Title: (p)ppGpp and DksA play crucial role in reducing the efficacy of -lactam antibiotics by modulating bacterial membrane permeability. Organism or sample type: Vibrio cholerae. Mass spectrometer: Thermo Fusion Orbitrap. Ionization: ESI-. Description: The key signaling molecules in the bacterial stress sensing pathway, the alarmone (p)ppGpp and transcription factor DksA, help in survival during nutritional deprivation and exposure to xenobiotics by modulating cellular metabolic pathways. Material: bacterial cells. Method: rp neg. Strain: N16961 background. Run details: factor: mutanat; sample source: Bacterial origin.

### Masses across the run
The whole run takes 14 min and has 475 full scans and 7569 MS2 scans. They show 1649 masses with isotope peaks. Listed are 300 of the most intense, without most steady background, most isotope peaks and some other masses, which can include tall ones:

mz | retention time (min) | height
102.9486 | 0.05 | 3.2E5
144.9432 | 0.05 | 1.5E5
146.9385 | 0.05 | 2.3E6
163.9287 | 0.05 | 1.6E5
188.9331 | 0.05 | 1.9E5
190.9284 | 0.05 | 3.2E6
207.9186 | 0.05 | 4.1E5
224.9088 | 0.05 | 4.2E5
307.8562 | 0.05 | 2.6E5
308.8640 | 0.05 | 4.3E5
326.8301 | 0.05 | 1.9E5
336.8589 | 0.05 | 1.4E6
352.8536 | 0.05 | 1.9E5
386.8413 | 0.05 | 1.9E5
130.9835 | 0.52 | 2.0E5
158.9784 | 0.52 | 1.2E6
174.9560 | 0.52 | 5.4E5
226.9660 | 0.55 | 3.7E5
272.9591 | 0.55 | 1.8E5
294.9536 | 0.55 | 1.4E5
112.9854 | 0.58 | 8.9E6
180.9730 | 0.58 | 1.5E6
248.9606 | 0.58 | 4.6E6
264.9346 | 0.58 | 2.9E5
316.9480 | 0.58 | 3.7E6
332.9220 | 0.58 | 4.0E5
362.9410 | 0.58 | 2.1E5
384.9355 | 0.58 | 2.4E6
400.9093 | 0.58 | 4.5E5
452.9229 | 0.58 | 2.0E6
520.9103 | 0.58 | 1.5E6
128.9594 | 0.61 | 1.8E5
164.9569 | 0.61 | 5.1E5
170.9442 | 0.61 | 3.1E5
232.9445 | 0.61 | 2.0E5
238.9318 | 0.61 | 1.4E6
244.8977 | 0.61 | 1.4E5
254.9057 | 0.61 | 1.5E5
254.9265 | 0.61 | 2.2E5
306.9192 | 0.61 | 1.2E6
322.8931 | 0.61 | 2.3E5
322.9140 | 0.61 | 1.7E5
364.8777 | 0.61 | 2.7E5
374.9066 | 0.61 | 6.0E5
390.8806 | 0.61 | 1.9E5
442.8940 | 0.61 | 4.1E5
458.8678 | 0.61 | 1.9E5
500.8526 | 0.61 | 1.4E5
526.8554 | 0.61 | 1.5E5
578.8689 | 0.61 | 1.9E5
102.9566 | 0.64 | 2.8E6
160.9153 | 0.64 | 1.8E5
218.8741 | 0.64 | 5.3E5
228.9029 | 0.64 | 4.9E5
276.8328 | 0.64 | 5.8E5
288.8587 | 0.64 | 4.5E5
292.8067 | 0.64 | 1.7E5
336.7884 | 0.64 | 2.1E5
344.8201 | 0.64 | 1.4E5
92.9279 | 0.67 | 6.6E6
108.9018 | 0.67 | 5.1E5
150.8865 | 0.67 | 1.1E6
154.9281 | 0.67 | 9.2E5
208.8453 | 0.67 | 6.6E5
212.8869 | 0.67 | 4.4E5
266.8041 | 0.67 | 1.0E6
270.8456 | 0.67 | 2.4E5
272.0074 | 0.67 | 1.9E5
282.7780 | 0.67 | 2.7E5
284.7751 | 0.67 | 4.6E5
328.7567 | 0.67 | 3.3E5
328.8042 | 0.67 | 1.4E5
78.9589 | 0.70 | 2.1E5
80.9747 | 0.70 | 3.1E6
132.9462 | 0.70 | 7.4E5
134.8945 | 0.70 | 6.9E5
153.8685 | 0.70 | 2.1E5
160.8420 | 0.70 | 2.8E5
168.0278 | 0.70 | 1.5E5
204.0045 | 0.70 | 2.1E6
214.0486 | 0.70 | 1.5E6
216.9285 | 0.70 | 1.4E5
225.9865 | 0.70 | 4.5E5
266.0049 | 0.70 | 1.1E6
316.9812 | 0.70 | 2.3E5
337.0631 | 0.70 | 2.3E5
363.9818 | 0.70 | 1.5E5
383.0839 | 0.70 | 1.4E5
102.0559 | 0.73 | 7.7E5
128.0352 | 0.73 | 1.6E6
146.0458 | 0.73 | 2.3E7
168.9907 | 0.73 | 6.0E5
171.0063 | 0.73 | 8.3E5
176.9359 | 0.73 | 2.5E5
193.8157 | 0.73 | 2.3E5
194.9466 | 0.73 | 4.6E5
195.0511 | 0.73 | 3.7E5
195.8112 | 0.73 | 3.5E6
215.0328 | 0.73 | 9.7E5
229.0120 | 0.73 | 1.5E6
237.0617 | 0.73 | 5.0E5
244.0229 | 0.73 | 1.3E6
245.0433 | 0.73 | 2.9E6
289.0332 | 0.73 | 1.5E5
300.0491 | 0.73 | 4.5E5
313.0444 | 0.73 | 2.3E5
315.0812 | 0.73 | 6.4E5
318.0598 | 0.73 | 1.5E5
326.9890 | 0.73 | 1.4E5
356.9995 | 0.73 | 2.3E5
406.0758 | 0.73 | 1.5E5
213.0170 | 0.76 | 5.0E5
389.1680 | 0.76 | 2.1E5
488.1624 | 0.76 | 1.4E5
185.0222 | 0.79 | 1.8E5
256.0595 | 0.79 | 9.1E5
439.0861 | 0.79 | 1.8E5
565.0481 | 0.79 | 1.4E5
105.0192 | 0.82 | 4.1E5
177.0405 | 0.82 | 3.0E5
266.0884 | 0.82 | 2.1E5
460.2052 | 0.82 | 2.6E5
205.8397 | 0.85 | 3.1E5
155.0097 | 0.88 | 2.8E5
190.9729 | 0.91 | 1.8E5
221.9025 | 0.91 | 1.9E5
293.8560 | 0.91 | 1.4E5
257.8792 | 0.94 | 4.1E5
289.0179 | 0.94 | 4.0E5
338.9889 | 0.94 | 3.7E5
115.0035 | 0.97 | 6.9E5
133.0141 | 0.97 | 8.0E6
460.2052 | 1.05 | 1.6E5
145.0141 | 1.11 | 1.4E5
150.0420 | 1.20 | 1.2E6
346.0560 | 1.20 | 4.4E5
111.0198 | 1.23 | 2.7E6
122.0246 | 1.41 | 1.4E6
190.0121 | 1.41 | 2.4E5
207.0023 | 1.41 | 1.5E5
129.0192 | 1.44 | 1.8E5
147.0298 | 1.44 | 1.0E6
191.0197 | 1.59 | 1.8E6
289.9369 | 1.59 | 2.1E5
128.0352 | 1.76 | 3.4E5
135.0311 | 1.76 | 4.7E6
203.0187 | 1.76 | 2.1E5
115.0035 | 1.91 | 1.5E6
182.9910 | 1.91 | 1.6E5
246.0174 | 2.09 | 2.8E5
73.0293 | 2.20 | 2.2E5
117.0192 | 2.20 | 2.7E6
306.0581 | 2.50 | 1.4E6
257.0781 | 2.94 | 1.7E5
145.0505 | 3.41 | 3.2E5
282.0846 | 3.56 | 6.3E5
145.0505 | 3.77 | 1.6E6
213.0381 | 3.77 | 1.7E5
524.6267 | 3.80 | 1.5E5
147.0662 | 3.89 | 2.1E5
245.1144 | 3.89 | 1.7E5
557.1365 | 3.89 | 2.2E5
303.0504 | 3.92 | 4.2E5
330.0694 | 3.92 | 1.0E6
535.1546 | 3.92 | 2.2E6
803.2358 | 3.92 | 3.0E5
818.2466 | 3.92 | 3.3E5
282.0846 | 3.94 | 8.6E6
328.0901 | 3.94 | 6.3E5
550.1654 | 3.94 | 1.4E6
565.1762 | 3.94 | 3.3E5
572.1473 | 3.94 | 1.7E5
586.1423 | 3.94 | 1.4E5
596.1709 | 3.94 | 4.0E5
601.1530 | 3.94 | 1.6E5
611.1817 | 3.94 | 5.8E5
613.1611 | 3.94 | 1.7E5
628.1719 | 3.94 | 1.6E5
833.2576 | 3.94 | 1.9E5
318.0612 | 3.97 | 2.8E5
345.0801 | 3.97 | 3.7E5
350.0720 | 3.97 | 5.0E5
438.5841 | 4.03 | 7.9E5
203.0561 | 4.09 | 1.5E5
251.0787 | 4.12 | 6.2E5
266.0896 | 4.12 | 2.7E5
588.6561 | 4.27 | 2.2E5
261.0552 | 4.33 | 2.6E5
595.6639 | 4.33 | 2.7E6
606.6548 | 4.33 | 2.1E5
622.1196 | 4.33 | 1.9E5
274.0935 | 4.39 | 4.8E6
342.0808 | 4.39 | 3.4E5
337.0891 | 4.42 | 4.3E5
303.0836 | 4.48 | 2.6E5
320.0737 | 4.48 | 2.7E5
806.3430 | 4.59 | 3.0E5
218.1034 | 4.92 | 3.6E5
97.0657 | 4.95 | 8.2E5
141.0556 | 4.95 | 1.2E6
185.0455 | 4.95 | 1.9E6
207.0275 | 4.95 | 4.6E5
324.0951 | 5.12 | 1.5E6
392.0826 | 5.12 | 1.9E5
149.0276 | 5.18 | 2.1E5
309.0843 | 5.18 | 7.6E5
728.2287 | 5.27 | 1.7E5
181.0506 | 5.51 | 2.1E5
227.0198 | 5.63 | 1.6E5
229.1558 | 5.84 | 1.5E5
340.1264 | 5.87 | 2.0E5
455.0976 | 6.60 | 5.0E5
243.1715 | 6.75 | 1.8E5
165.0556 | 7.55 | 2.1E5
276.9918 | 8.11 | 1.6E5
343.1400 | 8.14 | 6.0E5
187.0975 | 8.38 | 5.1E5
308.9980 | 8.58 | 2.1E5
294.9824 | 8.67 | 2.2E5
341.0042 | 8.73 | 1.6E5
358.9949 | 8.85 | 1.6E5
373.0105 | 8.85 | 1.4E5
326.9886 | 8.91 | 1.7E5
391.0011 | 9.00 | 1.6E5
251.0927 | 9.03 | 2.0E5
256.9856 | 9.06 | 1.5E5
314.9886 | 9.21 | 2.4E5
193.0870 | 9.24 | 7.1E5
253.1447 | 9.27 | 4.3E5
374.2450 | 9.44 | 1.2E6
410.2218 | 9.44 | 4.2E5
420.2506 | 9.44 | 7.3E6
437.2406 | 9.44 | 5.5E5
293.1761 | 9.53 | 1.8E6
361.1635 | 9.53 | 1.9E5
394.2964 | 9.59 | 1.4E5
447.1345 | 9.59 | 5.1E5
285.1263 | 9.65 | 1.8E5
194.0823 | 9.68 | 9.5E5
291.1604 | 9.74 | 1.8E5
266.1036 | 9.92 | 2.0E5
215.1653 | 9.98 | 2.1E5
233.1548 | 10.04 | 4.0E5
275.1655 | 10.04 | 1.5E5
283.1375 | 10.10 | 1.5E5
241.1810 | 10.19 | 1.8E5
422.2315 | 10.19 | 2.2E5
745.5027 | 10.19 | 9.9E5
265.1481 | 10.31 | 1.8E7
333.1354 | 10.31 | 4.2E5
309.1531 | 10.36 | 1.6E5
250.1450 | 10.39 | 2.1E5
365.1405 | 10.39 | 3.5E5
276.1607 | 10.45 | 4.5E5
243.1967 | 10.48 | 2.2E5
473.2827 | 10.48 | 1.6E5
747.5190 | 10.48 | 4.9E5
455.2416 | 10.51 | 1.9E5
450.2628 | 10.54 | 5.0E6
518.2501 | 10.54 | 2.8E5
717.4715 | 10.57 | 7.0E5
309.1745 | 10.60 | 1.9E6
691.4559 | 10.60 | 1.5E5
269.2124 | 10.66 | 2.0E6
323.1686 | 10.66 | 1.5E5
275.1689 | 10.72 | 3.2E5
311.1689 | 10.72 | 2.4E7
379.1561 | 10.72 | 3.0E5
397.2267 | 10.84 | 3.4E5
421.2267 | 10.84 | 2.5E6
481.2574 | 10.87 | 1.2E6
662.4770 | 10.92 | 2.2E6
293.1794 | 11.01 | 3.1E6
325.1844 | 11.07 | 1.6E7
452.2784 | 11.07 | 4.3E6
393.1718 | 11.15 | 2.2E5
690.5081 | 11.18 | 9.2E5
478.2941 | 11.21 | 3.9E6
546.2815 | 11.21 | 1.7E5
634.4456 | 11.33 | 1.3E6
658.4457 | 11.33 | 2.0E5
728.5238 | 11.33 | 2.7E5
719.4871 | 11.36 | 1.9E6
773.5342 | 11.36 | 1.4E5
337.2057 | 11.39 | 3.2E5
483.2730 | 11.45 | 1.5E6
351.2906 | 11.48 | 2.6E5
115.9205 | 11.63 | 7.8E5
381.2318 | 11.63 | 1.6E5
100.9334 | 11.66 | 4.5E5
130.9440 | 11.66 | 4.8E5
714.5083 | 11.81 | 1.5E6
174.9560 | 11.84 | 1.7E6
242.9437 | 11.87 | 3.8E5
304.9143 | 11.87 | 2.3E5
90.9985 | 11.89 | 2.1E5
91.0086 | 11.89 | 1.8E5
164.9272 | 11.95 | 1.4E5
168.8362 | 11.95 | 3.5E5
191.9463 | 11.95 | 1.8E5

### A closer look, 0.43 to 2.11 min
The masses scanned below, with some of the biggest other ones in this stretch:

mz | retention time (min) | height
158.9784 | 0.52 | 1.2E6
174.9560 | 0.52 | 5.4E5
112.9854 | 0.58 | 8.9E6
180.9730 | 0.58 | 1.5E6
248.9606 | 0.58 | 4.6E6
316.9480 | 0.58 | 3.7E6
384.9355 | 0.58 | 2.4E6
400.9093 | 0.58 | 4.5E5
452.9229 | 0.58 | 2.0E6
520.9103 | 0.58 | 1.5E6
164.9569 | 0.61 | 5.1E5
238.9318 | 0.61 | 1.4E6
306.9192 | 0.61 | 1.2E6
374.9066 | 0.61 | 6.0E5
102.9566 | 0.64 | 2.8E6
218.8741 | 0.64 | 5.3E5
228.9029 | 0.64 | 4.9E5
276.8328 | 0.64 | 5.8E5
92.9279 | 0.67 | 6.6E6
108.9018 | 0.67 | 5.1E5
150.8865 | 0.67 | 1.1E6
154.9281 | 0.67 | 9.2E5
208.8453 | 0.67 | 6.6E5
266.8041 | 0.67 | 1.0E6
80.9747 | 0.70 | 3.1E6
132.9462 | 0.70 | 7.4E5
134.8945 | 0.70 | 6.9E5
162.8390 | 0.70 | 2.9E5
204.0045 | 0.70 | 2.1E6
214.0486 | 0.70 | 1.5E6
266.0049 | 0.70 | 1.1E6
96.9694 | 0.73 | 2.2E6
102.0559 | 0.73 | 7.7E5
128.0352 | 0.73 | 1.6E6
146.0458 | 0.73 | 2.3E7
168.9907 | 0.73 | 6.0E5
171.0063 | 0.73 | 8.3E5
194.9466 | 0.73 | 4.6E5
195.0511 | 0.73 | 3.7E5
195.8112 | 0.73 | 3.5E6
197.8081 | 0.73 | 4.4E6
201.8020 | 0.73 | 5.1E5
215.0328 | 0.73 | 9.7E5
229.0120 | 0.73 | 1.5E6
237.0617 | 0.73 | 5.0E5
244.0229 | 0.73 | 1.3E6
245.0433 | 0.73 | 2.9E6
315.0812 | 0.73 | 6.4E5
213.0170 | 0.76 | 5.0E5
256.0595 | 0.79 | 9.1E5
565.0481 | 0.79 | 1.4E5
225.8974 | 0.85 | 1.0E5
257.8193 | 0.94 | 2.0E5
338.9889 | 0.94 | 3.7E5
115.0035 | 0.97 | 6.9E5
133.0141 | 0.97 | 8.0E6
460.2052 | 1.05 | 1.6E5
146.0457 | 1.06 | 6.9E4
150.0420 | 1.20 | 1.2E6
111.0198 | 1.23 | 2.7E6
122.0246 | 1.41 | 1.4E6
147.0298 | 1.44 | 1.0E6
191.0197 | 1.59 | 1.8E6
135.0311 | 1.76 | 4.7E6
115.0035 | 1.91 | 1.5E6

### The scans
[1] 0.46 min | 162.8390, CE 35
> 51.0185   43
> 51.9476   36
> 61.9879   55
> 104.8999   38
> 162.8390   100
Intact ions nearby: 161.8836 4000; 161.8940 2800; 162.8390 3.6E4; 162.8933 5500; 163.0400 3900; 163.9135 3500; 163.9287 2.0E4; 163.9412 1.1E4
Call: Reads as inorganic or metal-containing ion.

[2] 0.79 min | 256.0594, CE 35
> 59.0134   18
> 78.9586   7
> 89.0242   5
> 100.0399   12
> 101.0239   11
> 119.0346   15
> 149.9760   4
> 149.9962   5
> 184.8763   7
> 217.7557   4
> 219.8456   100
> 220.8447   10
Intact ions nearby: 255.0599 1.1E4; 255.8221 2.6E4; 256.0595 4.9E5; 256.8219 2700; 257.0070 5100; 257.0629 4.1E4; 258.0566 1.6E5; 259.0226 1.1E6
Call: Best ion formula, uncertain: C8H15ClNO6-. Some main peaks are unassigned, so the spectrum may be mixed.

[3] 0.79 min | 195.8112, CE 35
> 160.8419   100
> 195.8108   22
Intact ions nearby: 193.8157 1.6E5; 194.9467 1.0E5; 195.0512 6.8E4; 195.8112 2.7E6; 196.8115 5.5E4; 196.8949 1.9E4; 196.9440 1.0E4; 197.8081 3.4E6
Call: Reads as inorganic or metal-containing ion.

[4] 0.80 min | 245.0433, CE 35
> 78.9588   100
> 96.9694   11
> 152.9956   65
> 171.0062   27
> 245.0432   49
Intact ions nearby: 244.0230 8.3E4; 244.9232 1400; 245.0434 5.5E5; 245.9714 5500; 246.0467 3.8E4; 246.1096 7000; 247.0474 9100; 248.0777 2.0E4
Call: The ion is C6H14O8P-.
Fragment ions:
- 245.0432 = precursor
- 171.0062 = C3H8O6P- loss of C3H6O2
- 152.9956 = C3H6O5P- loss of C3H8O3
- 96.9694 = H2O4P-
- 78.9588 = O3P-

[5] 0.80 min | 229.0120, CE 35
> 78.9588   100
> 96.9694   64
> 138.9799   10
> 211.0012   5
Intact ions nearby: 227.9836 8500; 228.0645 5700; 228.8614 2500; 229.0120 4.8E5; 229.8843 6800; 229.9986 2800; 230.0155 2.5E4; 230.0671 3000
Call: [M-H]- of C5H11O8P; best candidate, uncertain: Ribose-5-phosphate, O=CC(O)C(O)C(O)COP(=O)(O)O.
Fragment ions:
- 211.0012 = C5H8O7P- loss of H2O
- 138.9799 = C2H4O5P- loss of C3H6O3
- 96.9694 = H2O4P-
- 78.9588 = O3P-
Chance of each structure for C5H11O8P [M-H]-:
- Ribose-5-phosphate, O=CC(O)C(O)C(O)COP(=O)(O)O (59%)
- Ribose 5-phosphate, O=P(O)(O)OCC1OC(O)C(O)C1O (8%)
- not listed (33%)

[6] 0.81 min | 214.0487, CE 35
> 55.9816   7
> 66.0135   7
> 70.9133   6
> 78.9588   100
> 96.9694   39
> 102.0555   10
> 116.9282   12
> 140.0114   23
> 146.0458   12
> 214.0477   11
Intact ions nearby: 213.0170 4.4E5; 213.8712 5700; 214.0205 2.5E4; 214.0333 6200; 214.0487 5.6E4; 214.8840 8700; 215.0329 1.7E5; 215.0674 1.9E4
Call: The ion is C5H13NO6P-. Likely class: Organic phosphoric acids and derivatives.
Fragment ions:
- 214.0477 = precursor
- 140.0114 = C2H7NO4P- loss of C3H6O2
- 102.0555 = C4H8NO2-
- 96.9694 = H2O4P-
- 78.9588 = O3P-

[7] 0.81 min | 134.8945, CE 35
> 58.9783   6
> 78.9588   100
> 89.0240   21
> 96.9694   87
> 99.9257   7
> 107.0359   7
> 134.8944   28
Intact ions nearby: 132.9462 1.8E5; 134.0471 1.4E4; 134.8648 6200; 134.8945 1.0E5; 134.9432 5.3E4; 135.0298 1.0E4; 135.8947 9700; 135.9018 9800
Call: Reads as inorganic or metal-containing ion.

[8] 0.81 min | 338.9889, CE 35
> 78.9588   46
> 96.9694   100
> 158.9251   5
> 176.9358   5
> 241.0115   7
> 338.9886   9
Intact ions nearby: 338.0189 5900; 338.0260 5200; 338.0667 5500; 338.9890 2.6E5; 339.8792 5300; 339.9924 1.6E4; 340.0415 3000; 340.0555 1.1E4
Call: Ion C6H13O12P2-, likely [M-H]- of C6H14O12P2; structure open. Likely class: Organooxygen compounds.
Fragment ions:
- 338.9886 = precursor
- 241.0115 = C6H10O8P- loss of H3PO4
- 96.9694 = H2O4P-
- 78.9588 = O3P-

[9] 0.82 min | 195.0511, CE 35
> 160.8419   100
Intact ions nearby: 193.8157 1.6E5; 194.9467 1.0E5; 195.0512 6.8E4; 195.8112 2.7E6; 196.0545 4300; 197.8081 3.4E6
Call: Best ion formula, uncertain: C6H11O7-. Some main peaks are unassigned, so the spectrum may be mixed. The spectrum may be mixed.

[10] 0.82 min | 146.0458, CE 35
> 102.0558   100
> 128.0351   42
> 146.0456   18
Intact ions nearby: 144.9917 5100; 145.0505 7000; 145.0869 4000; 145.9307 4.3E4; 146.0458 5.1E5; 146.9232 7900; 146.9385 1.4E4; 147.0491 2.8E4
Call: The ion is C5H8NO4-. Likely class: Carboxylic acids and derivatives.
Fragment ions:
- 146.0456 = precursor
- 128.0351 = C5H6NO3- loss of H2O
- 102.0558 = C4H8NO2- loss of CO2

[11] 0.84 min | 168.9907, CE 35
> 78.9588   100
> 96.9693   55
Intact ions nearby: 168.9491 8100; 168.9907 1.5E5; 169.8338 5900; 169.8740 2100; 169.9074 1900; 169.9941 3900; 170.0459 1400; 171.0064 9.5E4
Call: Ion C3H6O6P-, likely [M-H]- of C3H7O6P; structure open.
Fragment ions:
- 96.9693 = H2O4P- loss of C3H4O2
- 78.9588 = O3P- loss of C3H6O3
Chance of each structure for C3H7O6P [M-H]-:
- Glyceraldehyde 3-phosphate, O=CC(O)COP(=O)(O)O (31%)
- not listed (69%)

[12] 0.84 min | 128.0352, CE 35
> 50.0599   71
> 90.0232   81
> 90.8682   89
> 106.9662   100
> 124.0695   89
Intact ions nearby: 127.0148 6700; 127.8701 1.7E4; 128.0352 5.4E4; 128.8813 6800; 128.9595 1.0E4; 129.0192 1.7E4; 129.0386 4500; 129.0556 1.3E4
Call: Elutes with scan 10, which has this ion among its fragments, so it may be a piece formed before the scan. Going by this scan only: The ion is C5H6NO3-. This ion alone may not settle the call. Some main peaks are unassigned, so the spectrum may be mixed.

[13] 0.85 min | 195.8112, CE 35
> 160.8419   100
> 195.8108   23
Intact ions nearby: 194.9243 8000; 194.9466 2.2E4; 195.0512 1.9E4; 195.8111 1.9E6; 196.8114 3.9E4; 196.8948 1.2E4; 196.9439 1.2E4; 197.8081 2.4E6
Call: Reads as inorganic or metal-containing ion.

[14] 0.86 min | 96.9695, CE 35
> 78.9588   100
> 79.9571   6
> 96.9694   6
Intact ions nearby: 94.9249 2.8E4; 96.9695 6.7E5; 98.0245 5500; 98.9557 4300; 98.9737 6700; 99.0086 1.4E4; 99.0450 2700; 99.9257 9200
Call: Comes out with scan 5, which has this ion among its fragments, so it may be a piece broken off in the ion source. Without that clue: The ion is H2O4P-. May be an in-source fragment.
Fragment ions:
- 96.9694 = precursor
- 78.9588 = O3P- loss of H2O

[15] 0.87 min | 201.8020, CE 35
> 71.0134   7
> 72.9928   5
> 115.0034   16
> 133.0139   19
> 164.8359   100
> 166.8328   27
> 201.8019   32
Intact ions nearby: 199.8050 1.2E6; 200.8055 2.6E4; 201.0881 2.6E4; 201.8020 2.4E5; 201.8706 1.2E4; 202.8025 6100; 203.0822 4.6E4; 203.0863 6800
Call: Reads as inorganic or metal-containing ion. This scan alone may not settle the call.

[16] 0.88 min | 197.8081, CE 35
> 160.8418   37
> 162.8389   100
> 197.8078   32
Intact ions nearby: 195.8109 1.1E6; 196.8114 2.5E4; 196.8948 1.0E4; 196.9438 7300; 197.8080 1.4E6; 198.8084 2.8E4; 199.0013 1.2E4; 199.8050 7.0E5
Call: Reads as inorganic or metal-containing ion.

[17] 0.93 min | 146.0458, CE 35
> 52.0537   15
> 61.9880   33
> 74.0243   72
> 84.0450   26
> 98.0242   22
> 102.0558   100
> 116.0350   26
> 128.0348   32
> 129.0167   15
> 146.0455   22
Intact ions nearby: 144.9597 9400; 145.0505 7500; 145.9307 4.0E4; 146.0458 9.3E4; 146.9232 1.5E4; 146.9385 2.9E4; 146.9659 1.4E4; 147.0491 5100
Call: The ion is C5H8NO4-. Likely class: Carboxylic acids and derivatives.
Fragment ions:
- 146.0455 = precursor
- 128.0348 = C5H6NO3- loss of H2O
- 116.0350 = C4H6NO3- loss of CH2O
- 102.0558 = C4H8NO2- loss of CO2
- 98.0242 = C4H4NO2- loss of CH4O2
- 84.0450 = C4H6NO- loss of CH2O3
- 74.0243 = C2H4NO2- loss of C3H4O2

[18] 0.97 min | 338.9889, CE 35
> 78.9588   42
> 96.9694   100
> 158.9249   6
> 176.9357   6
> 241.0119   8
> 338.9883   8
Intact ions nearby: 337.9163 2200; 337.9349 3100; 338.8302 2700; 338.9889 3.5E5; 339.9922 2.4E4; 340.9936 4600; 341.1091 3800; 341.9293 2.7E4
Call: Ion C6H13O12P2-, likely [M-H]- of C6H14O12P2; structure open. Likely class: Organooxygen compounds.
Fragment ions:
- 338.9883 = precursor
- 241.0119 = C6H10O8P- loss of H3PO4
- 96.9694 = H2O4P-
- 78.9588 = O3P-

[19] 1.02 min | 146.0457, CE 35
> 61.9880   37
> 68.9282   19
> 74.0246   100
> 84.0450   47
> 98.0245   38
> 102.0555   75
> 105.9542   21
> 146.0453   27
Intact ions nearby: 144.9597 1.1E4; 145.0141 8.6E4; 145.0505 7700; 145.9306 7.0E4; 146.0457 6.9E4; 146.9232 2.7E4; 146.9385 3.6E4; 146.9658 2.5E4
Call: The ion is C5H8NO4-. Likely class: Carboxylic acids and derivatives.
Fragment ions:
- 146.0453 = precursor
- 102.0555 = C4H8NO2- loss of CO2
- 98.0245 = C4H4NO2- loss of CH4O2
- 84.0450 = C4H6NO- loss of CH2O3
- 74.0246 = C2H4NO2- loss of C3H4O2

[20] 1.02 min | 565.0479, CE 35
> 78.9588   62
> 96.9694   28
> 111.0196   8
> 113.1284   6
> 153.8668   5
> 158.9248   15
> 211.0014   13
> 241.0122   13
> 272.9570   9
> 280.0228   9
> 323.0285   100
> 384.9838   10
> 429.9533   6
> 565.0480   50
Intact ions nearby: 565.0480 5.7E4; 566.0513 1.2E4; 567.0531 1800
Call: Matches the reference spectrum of Uridine diphosphate glucose. Formula C15H24N2O17P2, ion [M-H]-, structure O=c1nc(O)ccn1C1OC(COP(=O)(O)OP(=O)(O)OC2OC(CO)C(O)C(O)C2O)C(O)C1O. Isomers are not excluded. (Nucleosides, nucleotides, and analogues / Pyrimidine nucleotides).
Fragment ions:
- 565.0480 = precursor
- 384.9838 = C9H11N2O11P2-
- 323.0285 = C9H12N2O9P-
- 280.0228 = C8H11NO8P-
- 241.0122 = C6H10O8P-
- 211.0014 = C5H8O7P-
- 111.0196 = C4H3N2O2-
- 96.9694 = H2O4P-
- 78.9588 = O3P-

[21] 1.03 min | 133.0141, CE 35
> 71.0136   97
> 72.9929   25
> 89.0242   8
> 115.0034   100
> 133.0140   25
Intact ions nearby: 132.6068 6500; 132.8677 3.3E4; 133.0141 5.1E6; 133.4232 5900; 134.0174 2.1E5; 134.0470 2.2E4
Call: The ion is C4H5O5-. Likely class: Hydroxy acids and derivatives.
Fragment ions:
- 133.0140 = precursor
- 115.0034 = C4H3O4- loss of H2O
- 89.0242 = C3H5O3- loss of CO2
- 72.9929 = C2HO3- loss of C2H4O2
- 71.0136 = C3H3O2- loss of CH2O3

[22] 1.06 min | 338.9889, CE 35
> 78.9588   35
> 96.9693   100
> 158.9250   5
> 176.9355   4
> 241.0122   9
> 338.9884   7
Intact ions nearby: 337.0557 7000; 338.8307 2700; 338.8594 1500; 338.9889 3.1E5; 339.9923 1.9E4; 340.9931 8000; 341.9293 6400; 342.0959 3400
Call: Ion C6H13O12P2-, likely [M-H]- of C6H14O12P2; structure open. Likely class: Organooxygen compounds.
Fragment ions:
- 338.9884 = precursor
- 241.0122 = C6H10O8P- loss of H3PO4
- 96.9693 = H2O4P-
- 78.9588 = O3P-

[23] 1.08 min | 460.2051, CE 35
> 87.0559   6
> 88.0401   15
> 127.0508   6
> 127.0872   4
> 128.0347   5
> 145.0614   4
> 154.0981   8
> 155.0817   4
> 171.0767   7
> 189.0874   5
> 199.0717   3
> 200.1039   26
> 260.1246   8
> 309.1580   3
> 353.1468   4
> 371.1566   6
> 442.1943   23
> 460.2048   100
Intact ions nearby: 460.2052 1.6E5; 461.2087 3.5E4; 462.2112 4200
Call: Ion C18H30N5O9-, likely [M-H]- of C18H31N5O9; structure open. Likely class: Carboxylic acids and derivatives.
Fragment ions:
- 460.2048 = precursor
- 442.1943 = C18H28N5O8- loss of H2O
- 371.1566 = C15H23N4O7- loss of C3H7NO2
- 353.1468 = C15H21N4O6-
- 309.1580 = C16H23NO5-•
- 260.1246 = C10H18N3O5-
- 200.1039 = C8H14N3O3-
- 199.0717 = C8H11N2O4-
- 189.0874 = C7H13N2O4-
- 171.0767 = C7H11N2O3-
- 155.0817 = C7H11N2O2-
- 154.0981 = C7H12N3O-
- 145.0614 = C5H9N2O3-
- 128.0347 = C5H6NO3-
- 127.0872 = C6H11N2O-
- 127.0508 = C5H7N2O2-
- 88.0401 = C3H6NO2-
- 87.0559 = C3H7N2O-
Chance of each structure for C18H31N5O9 [M-H]-:
- Ala-gamma-Glu-meso-Dap-Ala, CC(N)C(=O)NC(CCC(=O)NC(CCCC(N)C(=O)O)C(=O)NC(C)C(=O)O)C(=O)O (34%)
- not listed (66%)

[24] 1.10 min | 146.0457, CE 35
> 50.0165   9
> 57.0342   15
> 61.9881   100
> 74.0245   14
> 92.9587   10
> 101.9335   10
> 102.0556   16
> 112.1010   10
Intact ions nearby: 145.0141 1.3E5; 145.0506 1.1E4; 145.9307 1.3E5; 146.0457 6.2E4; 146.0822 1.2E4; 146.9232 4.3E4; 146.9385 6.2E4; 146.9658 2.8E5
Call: The ion is C5H8NO4-.
Fragment ions:
- 102.0556 = C4H8NO2- loss of CO2
- 74.0245 = C2H4NO2- loss of C3H4O2
- 57.0342 = C3H5O- loss of C2H3NO3

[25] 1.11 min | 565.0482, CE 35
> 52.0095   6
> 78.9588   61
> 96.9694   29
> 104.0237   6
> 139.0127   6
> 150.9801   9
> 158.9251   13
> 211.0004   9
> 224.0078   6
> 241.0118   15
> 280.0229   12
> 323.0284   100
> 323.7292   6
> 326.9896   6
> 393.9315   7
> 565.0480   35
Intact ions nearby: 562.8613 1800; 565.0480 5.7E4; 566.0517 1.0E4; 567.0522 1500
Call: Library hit: Uridine diphosphate glucose; C15H24N2O17P2; [M-H]-; O=c1nc(O)ccn1C1OC(COP(=O)(O)OP(=O)(O)OC2OC(CO)C(O)C(O)C2O)C(O)C1O. A positional isomer or stereoisomer could give the same spectrum. (Nucleosides, nucleotides, and analogues / Pyrimidine nucleotides).
Fragment ions:
- 565.0480 = precursor
- 323.0284 = C9H12N2O9P-
- 280.0229 = C8H11NO8P-
- 241.0118 = C6H10O8P-
- 211.0004 = C5H8O7P-
- 150.9801 = C3H4O5P-
- 96.9694 = H2O4P-
- 78.9588 = O3P-

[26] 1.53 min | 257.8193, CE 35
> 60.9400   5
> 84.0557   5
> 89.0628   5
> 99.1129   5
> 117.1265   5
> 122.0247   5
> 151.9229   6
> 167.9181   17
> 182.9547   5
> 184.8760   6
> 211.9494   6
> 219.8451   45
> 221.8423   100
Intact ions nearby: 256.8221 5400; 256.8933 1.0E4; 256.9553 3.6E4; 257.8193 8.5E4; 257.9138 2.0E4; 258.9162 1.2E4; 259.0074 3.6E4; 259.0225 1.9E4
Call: Reads as inorganic or metal-containing ion.

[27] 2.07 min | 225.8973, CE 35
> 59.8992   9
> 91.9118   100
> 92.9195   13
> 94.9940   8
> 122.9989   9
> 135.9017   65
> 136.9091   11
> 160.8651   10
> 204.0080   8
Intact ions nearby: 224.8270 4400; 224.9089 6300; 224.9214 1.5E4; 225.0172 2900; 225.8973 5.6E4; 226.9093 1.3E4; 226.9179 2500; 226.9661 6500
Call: Reads as inorganic or metal-containing ion.

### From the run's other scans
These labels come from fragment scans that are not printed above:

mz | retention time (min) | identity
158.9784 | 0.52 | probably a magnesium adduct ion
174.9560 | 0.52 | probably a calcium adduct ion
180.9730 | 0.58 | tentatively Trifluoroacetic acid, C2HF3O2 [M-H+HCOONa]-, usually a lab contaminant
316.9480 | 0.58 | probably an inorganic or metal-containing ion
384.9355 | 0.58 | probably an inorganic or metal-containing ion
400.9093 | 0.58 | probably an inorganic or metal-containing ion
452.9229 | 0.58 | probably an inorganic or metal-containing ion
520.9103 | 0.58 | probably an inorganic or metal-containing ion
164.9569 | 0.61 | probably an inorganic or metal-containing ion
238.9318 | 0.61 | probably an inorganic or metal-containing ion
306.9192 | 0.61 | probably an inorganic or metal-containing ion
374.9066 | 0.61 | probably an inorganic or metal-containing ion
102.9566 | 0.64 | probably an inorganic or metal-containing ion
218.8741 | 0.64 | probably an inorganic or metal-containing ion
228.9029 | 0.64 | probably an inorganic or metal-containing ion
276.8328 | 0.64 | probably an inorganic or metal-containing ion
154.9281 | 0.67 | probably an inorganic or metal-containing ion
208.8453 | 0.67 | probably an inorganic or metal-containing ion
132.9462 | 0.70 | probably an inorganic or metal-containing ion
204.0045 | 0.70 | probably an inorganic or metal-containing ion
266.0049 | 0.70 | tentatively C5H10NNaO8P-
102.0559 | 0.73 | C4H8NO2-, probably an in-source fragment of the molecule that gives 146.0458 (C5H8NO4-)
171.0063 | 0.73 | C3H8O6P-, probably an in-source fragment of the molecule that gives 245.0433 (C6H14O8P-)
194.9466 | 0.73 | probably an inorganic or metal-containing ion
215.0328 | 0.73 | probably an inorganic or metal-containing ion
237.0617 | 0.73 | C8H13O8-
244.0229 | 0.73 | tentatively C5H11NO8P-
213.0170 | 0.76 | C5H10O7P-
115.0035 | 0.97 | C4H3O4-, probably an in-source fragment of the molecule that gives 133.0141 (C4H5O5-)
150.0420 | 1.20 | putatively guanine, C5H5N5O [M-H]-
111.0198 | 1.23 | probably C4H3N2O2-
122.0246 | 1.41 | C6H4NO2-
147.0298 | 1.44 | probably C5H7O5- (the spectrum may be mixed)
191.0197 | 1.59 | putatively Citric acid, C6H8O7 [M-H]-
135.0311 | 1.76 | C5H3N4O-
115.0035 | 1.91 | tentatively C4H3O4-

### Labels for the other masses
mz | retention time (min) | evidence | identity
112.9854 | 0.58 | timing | probably [M-H]- of the molecule that gives 180.9730 (tentatively Trifluoroacetic acid), usually a lab contaminant
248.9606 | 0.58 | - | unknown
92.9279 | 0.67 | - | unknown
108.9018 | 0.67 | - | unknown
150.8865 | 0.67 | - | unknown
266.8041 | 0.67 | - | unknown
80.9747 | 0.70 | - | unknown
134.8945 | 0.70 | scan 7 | probably an inorganic or metal-containing ion
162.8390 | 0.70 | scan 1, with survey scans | probably an isotope peak of 160.8420
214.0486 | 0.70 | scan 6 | C5H13NO6P-
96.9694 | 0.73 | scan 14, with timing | H2O4P-, probably an in-source fragment of the molecule that gives 229.0120 (tentatively Ribose-5-phosphate)
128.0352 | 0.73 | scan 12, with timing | C5H6NO3-, probably an in-source fragment of the molecule that gives 146.0458 (C5H8NO4-)
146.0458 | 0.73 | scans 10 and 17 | C5H8NO4-
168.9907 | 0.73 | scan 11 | probably C3H7O6P [M-H]-
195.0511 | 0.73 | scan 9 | tentatively C6H11O7- (the spectrum may be mixed)
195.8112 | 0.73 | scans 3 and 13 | probably an inorganic or metal-containing ion
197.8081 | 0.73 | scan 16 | probably an inorganic or metal-containing ion
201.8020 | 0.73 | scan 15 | probably an inorganic or metal-containing ion
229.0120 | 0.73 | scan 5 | tentatively Ribose-5-phosphate, C5H11O8P [M-H]-
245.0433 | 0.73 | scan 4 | C6H14O8P-
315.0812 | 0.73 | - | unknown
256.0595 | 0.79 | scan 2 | tentatively C8H15ClNO6- (the spectrum may be mixed)
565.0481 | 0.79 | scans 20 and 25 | putatively Uridine diphosphate glucose or an isomer, C15H24N2O17P2 [M-H]-
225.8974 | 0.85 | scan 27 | probably an inorganic or metal-containing ion
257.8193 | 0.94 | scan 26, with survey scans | probably an isotope peak of 255.8222
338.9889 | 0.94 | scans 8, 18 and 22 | probably C6H14O12P2 [M-H]-
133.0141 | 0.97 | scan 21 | C4H5O5-
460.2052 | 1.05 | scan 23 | probably C18H31N5O9 [M-H]-
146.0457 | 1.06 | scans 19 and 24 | C5H8NO4-

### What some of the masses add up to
- At 0.58 min, 2 masses probably come from one molecule, tentatively Trifluoroacetic acid (C2HF3O2), usually a lab contaminant: 180.9730 [M-H+HCOONa]- and 112.9854 [M-H]-.
- At 0.73 min, 2 masses probably come from one molecule, tentatively Ribose-5-phosphate (C5H11O8P): 229.0120 [M-H]- and 96.9694 fragment.